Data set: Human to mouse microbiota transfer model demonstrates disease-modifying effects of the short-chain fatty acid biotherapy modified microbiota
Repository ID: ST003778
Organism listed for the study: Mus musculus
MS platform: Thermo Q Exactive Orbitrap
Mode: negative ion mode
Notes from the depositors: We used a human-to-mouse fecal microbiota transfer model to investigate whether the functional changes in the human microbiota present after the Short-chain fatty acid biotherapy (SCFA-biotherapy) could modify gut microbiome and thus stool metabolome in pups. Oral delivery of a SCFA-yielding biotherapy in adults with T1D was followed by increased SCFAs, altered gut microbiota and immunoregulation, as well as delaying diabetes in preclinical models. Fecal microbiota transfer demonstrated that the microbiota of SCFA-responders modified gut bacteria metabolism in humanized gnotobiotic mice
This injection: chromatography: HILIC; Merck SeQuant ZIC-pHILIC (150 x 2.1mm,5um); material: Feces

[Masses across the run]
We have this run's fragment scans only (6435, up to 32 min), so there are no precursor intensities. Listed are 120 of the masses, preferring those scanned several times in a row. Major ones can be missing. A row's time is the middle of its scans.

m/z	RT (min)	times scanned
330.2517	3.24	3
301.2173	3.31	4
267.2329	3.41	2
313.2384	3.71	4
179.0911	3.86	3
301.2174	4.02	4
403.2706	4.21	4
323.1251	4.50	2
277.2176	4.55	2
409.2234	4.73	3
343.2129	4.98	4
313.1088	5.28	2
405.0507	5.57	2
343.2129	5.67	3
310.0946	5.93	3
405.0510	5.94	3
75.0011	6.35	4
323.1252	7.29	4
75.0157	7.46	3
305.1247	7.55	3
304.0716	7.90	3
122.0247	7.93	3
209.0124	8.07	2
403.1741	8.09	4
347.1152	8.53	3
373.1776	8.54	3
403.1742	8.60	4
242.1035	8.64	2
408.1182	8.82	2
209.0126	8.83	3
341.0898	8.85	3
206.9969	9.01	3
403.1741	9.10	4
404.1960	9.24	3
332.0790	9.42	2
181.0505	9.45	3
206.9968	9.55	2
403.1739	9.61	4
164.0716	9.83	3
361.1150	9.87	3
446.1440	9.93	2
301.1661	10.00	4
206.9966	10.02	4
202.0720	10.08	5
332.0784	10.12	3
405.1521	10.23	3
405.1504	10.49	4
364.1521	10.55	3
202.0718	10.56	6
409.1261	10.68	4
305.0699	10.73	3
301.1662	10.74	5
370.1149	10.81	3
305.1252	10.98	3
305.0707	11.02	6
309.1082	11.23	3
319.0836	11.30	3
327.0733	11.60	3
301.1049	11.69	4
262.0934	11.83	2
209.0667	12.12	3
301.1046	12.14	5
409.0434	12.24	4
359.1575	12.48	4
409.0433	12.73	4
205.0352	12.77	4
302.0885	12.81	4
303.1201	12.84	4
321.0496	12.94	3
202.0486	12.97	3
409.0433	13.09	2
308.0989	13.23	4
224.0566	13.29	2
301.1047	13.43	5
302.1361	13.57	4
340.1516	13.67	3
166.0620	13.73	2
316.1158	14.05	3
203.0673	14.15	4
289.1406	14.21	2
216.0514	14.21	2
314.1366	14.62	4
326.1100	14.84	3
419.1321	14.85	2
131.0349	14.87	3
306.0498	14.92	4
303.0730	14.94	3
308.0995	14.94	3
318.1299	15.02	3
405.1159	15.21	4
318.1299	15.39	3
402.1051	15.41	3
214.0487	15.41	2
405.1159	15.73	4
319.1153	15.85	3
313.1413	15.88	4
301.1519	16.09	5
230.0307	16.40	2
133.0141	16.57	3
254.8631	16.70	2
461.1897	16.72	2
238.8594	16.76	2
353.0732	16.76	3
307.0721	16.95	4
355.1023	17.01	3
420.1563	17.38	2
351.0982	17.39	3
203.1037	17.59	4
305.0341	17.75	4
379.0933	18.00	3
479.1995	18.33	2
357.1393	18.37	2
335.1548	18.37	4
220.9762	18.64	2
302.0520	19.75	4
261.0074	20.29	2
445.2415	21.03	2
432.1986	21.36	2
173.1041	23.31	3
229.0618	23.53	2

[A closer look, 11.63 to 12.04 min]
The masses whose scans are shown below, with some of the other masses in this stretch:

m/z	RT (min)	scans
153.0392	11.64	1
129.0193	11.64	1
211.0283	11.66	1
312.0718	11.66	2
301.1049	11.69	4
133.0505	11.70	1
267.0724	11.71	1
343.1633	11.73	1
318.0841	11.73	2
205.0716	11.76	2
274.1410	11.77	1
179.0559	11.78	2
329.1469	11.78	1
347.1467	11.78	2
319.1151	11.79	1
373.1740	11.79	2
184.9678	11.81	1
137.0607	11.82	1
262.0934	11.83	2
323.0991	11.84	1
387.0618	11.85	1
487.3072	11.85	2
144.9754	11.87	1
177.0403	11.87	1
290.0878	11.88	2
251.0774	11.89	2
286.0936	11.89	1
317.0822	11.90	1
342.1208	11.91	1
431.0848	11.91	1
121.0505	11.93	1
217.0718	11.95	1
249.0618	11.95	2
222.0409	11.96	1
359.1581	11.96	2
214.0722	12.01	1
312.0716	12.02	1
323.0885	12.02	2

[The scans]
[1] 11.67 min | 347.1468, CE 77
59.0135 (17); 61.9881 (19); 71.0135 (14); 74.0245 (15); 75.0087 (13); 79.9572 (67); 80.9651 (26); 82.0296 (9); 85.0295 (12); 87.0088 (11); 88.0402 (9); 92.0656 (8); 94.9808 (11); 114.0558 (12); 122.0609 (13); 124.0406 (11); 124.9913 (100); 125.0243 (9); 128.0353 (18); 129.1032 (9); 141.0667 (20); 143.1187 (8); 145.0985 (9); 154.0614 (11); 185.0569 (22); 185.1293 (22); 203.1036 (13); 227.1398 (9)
By mass alone: 154.0614 C6H8N3O2-, 145.0985 C6H13N2O2-, 143.1187 C7H15N2O-, 141.0667 C6H9N2O2-, 129.1032 C6H13N2O-, 128.0353 C5H6NO3-, 125.0243 C6H5O3-, 124.0406 C6H6NO2-, 122.0609 C7H8NO-, 114.0558 C5H8NO2-, 88.0402 C3H6NO2-, 87.0088 C3H3O3-, 85.0295 C4H5O2-, 82.0296 C4H4NO-, 75.0087 C2H3O3-, 74.0245 C2H4NO2-, 71.0135 C3H3O2-, 59.0135 C2H3O2-. The spectrum may be mixed.

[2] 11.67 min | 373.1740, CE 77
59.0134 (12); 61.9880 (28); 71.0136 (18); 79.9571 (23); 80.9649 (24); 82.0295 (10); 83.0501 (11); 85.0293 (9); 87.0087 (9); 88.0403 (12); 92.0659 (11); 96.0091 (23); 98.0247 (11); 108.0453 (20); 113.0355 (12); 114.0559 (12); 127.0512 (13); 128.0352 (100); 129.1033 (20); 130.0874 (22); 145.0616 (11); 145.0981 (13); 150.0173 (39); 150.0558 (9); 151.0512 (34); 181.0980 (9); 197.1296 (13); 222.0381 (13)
Candidate ion formulas, none certain: C16H21N8O3-, score 0.20. By mass alone: 145.0981 C6H13N2O2-, 145.0616 C5H9N2O3-, 130.0874 C6H12NO2-, 129.1033 C6H13N2O-, 128.0352 C5H6NO3-, 127.0512 C5H7N2O2-, 114.0559 C5H8NO2-, 113.0355 C4H5N2O2-, 108.0453 C6H6NO-, 98.0247 C4H4NO2-, 96.0091 C4H2NO2-, 88.0403 C3H6NO2-, 87.0087 C3H3O3-, 85.0293 C4H5O2-, 83.0501 C5H7O-, 82.0295 C4H4NO-, 71.0136 C3H3O2-, 59.0134 C2H3O2-. The spectrum may be mixed.

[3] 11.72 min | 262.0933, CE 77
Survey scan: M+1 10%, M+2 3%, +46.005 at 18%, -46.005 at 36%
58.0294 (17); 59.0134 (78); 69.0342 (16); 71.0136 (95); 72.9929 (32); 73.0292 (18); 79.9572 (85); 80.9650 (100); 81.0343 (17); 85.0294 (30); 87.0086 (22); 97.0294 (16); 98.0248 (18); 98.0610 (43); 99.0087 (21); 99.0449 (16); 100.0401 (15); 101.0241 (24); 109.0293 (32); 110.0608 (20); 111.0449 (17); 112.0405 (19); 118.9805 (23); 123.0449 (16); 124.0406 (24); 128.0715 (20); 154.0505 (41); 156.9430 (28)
Losses from the precursor: C6H10O5 to 100.0401, C8H13NO5 to 59.0134. By mass alone: 154.0505 C7H8NO3-, 128.0715 C6H10NO2-, 124.0406 C6H6NO2-, 123.0449 C7H7O2-, 112.0405 C5H6NO2-, 111.0449 C6H7O2-, 110.0608 C6H8NO-, 109.0293 C6H5O2-, 101.0241 C4H5O3-, 100.0401 C4H6NO2-, 99.0449 C5H7O2-, 99.0087 C4H3O3-, 98.0610 C5H8NO-, 98.0248 C4H4NO2-, 97.0294 C5H5O2-, 87.0086 C3H3O3-, 85.0294 C4H5O2-, 81.0343 C5H5O-, 73.0292 C3H5O2-, 72.9929 C2HO3-, 71.0136 C3H3O2-, 69.0342 C4H5O-, 59.0134 C2H3O2-, 58.0294 C2H4NO-.

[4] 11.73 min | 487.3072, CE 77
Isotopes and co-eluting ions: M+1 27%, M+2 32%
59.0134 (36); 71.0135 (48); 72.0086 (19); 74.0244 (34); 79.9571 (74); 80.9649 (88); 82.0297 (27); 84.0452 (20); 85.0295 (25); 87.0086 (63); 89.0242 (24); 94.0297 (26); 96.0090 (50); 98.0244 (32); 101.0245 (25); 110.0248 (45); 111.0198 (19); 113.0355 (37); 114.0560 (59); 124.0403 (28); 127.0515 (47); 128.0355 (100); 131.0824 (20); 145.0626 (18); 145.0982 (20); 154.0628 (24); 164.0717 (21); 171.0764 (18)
By mass alone: 145.0982 C6H13N2O2-, 131.0824 C5H11N2O2-, 128.0355 C5H6NO3-, 127.0515 C5H7N2O2-, 124.0403 C6H6NO2-, 114.0560 C5H8NO2-, 113.0355 C4H5N2O2-, 111.0198 C4H3N2O2-, 110.0248 C5H4NO2-, 101.0245 C4H5O3-, 98.0244 C4H4NO2-, 96.0090 C4H2NO2-, 94.0297 C5H4NO-, 89.0242 C3H5O3-, 87.0086 C3H3O3-, 85.0295 C4H5O2-, 84.0452 C4H6NO-, 82.0297 C4H4NO-, 74.0244 C2H4NO2-, 72.0086 C2H2NO2-, 71.0135 C3H3O2-, 59.0134 C2H3O2-. Often a marker: 89.0242 (lactate), 74.0244 (glycinate); isomers are possible.

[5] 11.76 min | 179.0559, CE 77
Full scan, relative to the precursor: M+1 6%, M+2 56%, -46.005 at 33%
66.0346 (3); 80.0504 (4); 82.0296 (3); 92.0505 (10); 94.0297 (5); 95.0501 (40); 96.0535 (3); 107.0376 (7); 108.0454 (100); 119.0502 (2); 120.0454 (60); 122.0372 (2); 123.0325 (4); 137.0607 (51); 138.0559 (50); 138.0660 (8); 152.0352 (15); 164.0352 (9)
Best ion formula, uncertain: C6H11O6-. Much of the strong signal is not assigned to this ion.

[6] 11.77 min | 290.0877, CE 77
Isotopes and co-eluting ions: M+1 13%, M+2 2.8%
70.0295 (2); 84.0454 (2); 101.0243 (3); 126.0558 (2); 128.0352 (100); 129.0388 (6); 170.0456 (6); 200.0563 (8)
C11H16NO8-; most likely C11H17NO8 as [M-H]-. No structure assigned. Likely class: Carboxylic acids and derivatives.
Peak assignments:
  128.0352: C5H6NO3- (C6H10O5 lost)
  170.0456: C7H8NO4- (C4H8O4 lost)
  200.0563: C8H10NO5- (C3H6O3 lost)

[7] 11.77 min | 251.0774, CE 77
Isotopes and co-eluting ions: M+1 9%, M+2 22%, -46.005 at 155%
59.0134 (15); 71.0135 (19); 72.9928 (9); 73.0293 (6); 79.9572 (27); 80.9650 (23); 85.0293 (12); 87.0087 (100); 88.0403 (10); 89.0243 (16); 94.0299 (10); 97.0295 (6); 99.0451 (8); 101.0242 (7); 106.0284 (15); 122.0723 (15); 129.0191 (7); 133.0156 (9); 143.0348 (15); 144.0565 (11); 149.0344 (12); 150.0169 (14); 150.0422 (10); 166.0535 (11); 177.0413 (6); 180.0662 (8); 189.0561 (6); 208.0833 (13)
The ion is C9H15O8-.
Peak assignments:
  59.0134: C2H3O2- (C7H12O6 lost)
  71.0135: C3H3O2- (C6H12O6 lost)
  72.9928: C2HO3- (C7H14O5 lost)
  73.0293: C3H5O2- (C6H10O6 lost)
  85.0293: C4H5O2- (C5H10O6 lost)
  87.0087: C3H3O3- (C6H12O5 lost)
  89.0243: C3H5O3- (C6H10O5 lost)
  97.0295: C5H5O2- (C4H10O6 lost)
  99.0451: C5H7O2- (C4H8O6 lost)
  101.0242: C4H5O3- (C5H10O5 lost)
  129.0191: C5H5O4- (C4H10O4 lost)
  143.0348: C6H7O4- (C3H8O4 lost)

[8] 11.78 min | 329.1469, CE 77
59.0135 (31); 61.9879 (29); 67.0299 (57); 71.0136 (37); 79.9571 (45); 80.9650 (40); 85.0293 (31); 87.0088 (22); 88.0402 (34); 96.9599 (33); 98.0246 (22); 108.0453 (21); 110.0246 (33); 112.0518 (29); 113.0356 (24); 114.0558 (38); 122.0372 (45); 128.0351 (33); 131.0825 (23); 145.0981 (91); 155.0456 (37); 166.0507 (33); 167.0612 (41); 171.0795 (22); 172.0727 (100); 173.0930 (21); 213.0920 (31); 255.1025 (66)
By mass alone: 173.0930 C7H13N2O3-, 172.0727 C6H10N3O3-, 155.0456 C6H7N2O3-, 145.0981 C6H13N2O2-, 131.0825 C5H11N2O2-, 128.0351 C5H6NO3-, 114.0558 C5H8NO2-, 113.0356 C4H5N2O2-, 110.0246 C5H4NO2-, 108.0453 C6H6NO-, 98.0246 C4H4NO2-, 88.0402 C3H6NO2-, 87.0088 C3H3O3-, 85.0293 C4H5O2-, 71.0136 C3H3O2-, 67.0299 C3H3N2-, 59.0135 C2H3O2-. The spectrum may be mixed.

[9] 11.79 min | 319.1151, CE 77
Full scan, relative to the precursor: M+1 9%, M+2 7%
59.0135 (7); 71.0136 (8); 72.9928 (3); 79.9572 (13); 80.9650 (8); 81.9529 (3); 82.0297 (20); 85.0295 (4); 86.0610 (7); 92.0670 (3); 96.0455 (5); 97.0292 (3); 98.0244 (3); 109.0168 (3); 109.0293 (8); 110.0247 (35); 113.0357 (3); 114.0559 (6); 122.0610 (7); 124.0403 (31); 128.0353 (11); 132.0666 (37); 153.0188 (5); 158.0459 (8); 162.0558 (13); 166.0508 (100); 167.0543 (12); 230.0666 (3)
Best ion formula, uncertain: C12H19N2O8-. This ion alone may not settle the call.
Peak assignments:
  59.0135: C2H3O2-
  71.0136: C3H3O2-
  82.0297: C4H4NO-
  86.0610: C4H8NO-
  96.0455: C5H6NO-
  109.0293: C6H5O2-
  110.0247: C5H4NO2-
  114.0559: C5H8NO2-
  122.0610: C7H8NO- (C5H11NO7 lost)
  124.0403: C6H6NO2- (C6H13NO6 lost)
  128.0353: C5H6NO3- (C7H13NO5 lost)
  132.0666: C5H10NO3- (C7H9NO5 lost)
  153.0188: C7H5O4- (C5H14N2O4 lost)
  158.0459: C6H8NO4- (C6H11NO4 lost)
  162.0558: C9H8NO2-
  166.0508: C8H8NO3- (C4H11NO5 lost)

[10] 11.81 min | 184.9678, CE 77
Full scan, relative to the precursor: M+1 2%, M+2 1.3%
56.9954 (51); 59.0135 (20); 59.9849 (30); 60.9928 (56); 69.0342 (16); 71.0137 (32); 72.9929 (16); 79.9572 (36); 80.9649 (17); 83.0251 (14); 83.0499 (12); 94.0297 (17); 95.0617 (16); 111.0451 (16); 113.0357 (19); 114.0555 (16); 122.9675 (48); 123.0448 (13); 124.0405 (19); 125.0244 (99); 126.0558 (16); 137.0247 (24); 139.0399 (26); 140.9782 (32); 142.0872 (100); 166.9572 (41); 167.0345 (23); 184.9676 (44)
Losses from the precursor: H2O to 166.9572, CO2 to 140.9782.

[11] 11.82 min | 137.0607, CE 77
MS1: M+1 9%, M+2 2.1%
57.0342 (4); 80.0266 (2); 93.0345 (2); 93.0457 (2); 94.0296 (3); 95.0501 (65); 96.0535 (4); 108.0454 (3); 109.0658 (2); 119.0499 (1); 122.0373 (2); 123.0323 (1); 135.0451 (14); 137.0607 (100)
The ion is C8H9O2-.
Peak assignments:
  57.0342: C3H5O- (C5H4O lost)
  95.0501: C6H7O- (C2H2O lost)
  137.0607: C8H9O2- (precursor)

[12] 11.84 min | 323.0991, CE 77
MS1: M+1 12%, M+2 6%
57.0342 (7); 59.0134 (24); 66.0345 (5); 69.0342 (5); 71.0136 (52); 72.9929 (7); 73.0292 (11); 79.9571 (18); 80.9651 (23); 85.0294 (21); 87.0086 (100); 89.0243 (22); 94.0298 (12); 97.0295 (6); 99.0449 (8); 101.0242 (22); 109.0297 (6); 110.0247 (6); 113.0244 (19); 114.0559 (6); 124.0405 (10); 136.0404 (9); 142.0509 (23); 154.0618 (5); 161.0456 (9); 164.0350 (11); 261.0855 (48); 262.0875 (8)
Best ion formula, uncertain: C12H19O10-.
Peak assignments:
  57.0342: C3H5O-
  59.0134: C2H3O2-
  69.0342: C4H5O-
  71.0136: C3H3O2-
  72.9929: C2HO3-
  73.0292: C3H5O2-
  85.0294: C4H5O2-
  87.0086: C3H3O3-
  89.0243: C3H5O3-
  97.0295: C5H5O2-
  99.0449: C5H7O2-
  101.0242: C4H5O3-
  109.0297: C6H5O2-
  113.0244: C5H5O3-
  161.0456: C6H9O5- (C6H10O5 lost)

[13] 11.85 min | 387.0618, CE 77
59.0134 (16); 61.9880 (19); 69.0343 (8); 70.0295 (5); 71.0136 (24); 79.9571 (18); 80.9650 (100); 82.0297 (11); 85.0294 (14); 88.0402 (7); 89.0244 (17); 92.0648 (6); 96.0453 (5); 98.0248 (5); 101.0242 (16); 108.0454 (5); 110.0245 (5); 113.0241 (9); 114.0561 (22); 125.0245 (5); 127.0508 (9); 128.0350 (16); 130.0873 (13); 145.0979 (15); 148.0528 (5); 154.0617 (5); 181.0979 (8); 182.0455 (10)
The ion is C12H19O12S-.
Peak assignments:
  59.0134: C2H3O2-
  69.0343: C4H5O-
  71.0136: C3H3O2-
  80.9650: HO3S-
  85.0294: C4H5O2-
  89.0244: C3H5O3-
  101.0242: C4H5O3-
  113.0241: C5H5O3-
  125.0245: C6H5O3-

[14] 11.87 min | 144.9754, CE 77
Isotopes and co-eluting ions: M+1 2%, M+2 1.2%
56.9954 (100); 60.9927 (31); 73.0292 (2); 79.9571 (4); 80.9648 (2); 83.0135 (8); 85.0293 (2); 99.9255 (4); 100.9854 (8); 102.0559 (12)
Not annotated.

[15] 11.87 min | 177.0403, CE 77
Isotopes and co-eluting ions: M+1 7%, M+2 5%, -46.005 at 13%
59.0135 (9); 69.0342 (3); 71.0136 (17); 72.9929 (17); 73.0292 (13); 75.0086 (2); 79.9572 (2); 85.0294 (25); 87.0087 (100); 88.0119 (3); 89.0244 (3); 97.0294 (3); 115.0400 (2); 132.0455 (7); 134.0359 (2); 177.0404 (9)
The ion is C6H9O6-.
Peak assignments:
  59.0135: C2H3O2- (C4H6O4 lost)
  71.0136: C3H3O2- (C3H6O4 lost)
  72.9929: C2HO3- (C4H8O3 lost)
  73.0292: C3H5O2- (C3H4O4 lost)
  85.0294: C4H5O2- (C2H4O4 lost)
  87.0087: C3H3O3- (C3H6O3 lost)
  177.0404: C6H9O6- (precursor)

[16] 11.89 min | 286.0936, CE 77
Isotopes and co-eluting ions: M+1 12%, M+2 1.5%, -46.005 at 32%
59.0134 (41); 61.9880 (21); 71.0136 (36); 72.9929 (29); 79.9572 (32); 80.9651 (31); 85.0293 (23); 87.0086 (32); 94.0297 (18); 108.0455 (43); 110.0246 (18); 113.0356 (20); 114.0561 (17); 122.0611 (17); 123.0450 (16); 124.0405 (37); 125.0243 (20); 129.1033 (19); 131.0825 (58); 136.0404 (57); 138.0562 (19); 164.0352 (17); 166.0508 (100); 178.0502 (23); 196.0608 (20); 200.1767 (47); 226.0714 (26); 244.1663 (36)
Best ion formula, uncertain: C12H16NO7-.
Peak assignments:
  59.0134: C2H3O2-
  71.0136: C3H3O2-
  72.9929: C2HO3-
  85.0293: C4H5O2-
  87.0086: C3H3O3- (C9H13NO4 lost)
  94.0297: C5H4NO- (C7H12O6 lost)
  108.0455: C6H6NO- (C6H10O6 lost)
  110.0246: C5H4NO2- (C7H12O5 lost)
  114.0561: C5H8NO2- (C7H8O5 lost)
  122.0611: C7H8NO- (C5H8O6 lost)
  123.0450: C7H7O2- (C5H9NO5 lost)
  124.0405: C6H6NO2- (C6H10O5 lost)
  125.0243: C6H5O3- (C6H11NO4 lost)
  136.0404: C7H6NO2- (C5H10O5 lost)
  138.0562: C7H8NO2- (C5H8O5 lost)
  164.0352: C8H6NO3- (C4H10O4 lost)
  166.0508: C8H8NO3- (C4H8O4 lost)
  178.0502: C9H8NO3- (C3H8O4 lost)
  196.0608: C9H10NO4- (C3H6O3 lost)
  226.0714: C10H12NO5- (C2H4O2 lost)

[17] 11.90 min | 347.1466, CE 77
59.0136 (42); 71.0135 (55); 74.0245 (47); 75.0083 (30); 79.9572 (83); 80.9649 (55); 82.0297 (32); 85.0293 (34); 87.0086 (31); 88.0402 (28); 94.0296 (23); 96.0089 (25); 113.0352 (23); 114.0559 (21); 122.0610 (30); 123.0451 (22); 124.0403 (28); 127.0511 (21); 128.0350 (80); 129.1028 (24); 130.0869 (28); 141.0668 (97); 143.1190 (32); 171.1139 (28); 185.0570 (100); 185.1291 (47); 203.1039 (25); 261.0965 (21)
By mass alone: 171.1139 C8H15N2O2-, 143.1190 C7H15N2O-, 141.0668 C6H9N2O2-, 130.0869 C6H12NO2-, 128.0350 C5H6NO3-, 127.0511 C5H7N2O2-, 124.0403 C6H6NO2-, 123.0451 C7H7O2-, 122.0610 C7H8NO-, 114.0559 C5H8NO2-, 113.0352 C4H5N2O2-, 96.0089 C4H2NO2-, 94.0296 C5H4NO-, 88.0402 C3H6NO2-, 87.0086 C3H3O3-, 85.0293 C4H5O2-, 82.0297 C4H4NO-, 75.0083 C2H3O3-, 74.0245 C2H4NO2-, 71.0135 C3H3O2-, 59.0136 C2H3O2-. Often a marker: 74.0245 (glycinate); isomers are possible. The spectrum may be mixed.

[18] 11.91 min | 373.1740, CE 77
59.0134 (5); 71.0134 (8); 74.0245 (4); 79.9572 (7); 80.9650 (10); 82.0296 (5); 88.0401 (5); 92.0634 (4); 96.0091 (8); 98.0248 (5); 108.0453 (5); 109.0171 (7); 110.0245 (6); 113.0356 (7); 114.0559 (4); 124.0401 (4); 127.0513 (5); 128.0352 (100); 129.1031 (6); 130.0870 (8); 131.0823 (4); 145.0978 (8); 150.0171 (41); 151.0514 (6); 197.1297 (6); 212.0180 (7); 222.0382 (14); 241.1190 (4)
Candidate ion formulas, none certain: C16H21N8O3-, score 0.15. By mass alone: 145.0978 C6H13N2O2-, 130.0870 C6H12NO2-, 129.1031 C6H13N2O-, 128.0352 C5H6NO3-, 127.0513 C5H7N2O2-, 113.0356 C4H5N2O2-, 110.0245 C5H4NO2-, 108.0453 C6H6NO-, 96.0091 C4H2NO2-, 88.0401 C3H6NO2-, 82.0296 C4H4NO-, 71.0134 C3H3O2-. The spectrum may be mixed.

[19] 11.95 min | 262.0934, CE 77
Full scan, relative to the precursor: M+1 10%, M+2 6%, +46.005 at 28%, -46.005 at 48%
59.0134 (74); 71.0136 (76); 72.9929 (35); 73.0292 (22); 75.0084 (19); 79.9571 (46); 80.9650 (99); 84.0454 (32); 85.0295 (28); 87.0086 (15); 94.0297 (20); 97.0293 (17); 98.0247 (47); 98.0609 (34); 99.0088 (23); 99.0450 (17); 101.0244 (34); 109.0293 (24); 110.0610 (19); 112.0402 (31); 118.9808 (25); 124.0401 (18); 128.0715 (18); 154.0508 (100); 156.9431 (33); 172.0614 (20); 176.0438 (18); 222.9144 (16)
Losses from the precursor: C8H13NO5 to 59.0134. By mass alone: 172.0614 C7H10NO4-, 154.0508 C7H8NO3-, 128.0715 C6H10NO2-, 124.0401 C6H6NO2-, 112.0402 C5H6NO2-, 110.0610 C6H8NO-, 109.0293 C6H5O2-, 101.0244 C4H5O3-, 99.0450 C5H7O2-, 99.0088 C4H3O3-, 98.0609 C5H8NO-, 98.0247 C4H4NO2-, 97.0293 C5H5O2-, 94.0297 C5H4NO-, 87.0086 C3H3O3-, 85.0295 C4H5O2-, 84.0454 C4H6NO-, 75.0084 C2H3O3-, 73.0292 C3H5O2-, 72.9929 C2HO3-, 71.0136 C3H3O2-, 59.0134 C2H3O2-.

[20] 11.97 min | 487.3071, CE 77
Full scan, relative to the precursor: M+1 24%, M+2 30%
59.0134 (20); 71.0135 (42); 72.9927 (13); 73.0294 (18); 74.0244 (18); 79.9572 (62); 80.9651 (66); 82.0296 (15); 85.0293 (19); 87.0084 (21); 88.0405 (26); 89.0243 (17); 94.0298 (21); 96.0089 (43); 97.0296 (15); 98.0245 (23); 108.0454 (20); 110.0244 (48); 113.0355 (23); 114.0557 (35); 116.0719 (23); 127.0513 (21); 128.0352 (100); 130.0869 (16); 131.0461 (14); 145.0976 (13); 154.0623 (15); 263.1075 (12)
By mass alone: 154.0623 C6H8N3O2-, 145.0976 C6H13N2O2-, 130.0869 C6H12NO2-, 128.0352 C5H6NO3-, 127.0513 C5H7N2O2-, 116.0719 C5H10NO2-, 114.0557 C5H8NO2-, 113.0355 C4H5N2O2-, 110.0244 C5H4NO2-, 108.0454 C6H6NO-, 98.0245 C4H4NO2-, 97.0296 C5H5O2-, 96.0089 C4H2NO2-, 94.0298 C5H4NO-, 89.0243 C3H5O3-, 88.0405 C3H6NO2-, 87.0084 C3H3O3-, 85.0293 C4H5O2-, 82.0296 C4H4NO-, 74.0244 C2H4NO2-, 73.0294 C3H5O2-, 72.9927 C2HO3-, 71.0135 C3H3O2-, 59.0134 C2H3O2-. Often a marker: 89.0243 (lactate), 74.0244 (glycinate); isomers are possible.

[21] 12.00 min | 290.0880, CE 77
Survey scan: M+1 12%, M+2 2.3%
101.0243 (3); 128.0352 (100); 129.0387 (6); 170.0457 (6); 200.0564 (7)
C11H16NO8-; most likely C11H17NO8 as [M-H]-. No structure assigned. Likely class: Carboxylic acids and derivatives.
Peak assignments:
  128.0352: C5H6NO3- (C6H10O5 lost)
  170.0457: C7H8NO4- (C4H8O4 lost)
  200.0564: C8H10NO5- (C3H6O3 lost)

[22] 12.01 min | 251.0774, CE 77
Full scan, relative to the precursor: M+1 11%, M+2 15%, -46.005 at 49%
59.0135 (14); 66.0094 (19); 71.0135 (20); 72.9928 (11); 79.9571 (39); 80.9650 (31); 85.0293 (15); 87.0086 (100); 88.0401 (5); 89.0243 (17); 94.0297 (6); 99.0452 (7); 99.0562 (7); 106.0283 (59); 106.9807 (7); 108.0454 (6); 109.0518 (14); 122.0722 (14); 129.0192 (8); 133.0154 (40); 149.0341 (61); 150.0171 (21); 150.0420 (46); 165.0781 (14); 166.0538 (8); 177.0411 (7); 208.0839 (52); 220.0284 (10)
Best ion formula, uncertain: C9H15O8-.

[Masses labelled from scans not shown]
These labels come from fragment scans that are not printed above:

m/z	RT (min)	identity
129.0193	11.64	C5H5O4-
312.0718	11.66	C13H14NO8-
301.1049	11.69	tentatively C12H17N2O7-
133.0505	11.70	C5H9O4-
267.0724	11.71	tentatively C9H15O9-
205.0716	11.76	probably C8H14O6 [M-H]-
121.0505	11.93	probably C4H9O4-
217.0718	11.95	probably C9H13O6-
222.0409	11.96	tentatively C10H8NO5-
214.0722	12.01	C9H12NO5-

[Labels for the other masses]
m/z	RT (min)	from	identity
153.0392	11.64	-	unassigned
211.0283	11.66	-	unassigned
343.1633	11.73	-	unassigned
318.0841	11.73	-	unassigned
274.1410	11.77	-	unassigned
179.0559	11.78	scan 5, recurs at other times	tentatively C6H11O6- (the spectrum may be mixed) (perhaps background, or a peak's tail)
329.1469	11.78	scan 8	unassigned
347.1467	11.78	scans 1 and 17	unassigned
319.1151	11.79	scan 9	tentatively C12H19N2O8-
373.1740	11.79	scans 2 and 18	unassigned
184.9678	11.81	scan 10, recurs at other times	unassigned (perhaps background, or a peak's tail)
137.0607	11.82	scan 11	C8H9O2-
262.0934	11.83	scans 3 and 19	unassigned
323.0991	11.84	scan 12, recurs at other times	tentatively C12H19O10- (perhaps background, or a peak's tail)
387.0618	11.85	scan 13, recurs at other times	C12H19O12S- (perhaps background, or a peak's tail)
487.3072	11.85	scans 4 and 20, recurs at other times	unassigned (perhaps background, or a peak's tail)
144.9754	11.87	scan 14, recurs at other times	unassigned (perhaps background, or a peak's tail)
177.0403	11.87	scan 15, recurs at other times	C6H9O6- (perhaps background, or a peak's tail)
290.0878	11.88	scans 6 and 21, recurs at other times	probably C11H17NO8 [M-H]- (perhaps background, or a peak's tail)
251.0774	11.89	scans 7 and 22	C9H15O8-
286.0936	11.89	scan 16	tentatively C12H16NO7-
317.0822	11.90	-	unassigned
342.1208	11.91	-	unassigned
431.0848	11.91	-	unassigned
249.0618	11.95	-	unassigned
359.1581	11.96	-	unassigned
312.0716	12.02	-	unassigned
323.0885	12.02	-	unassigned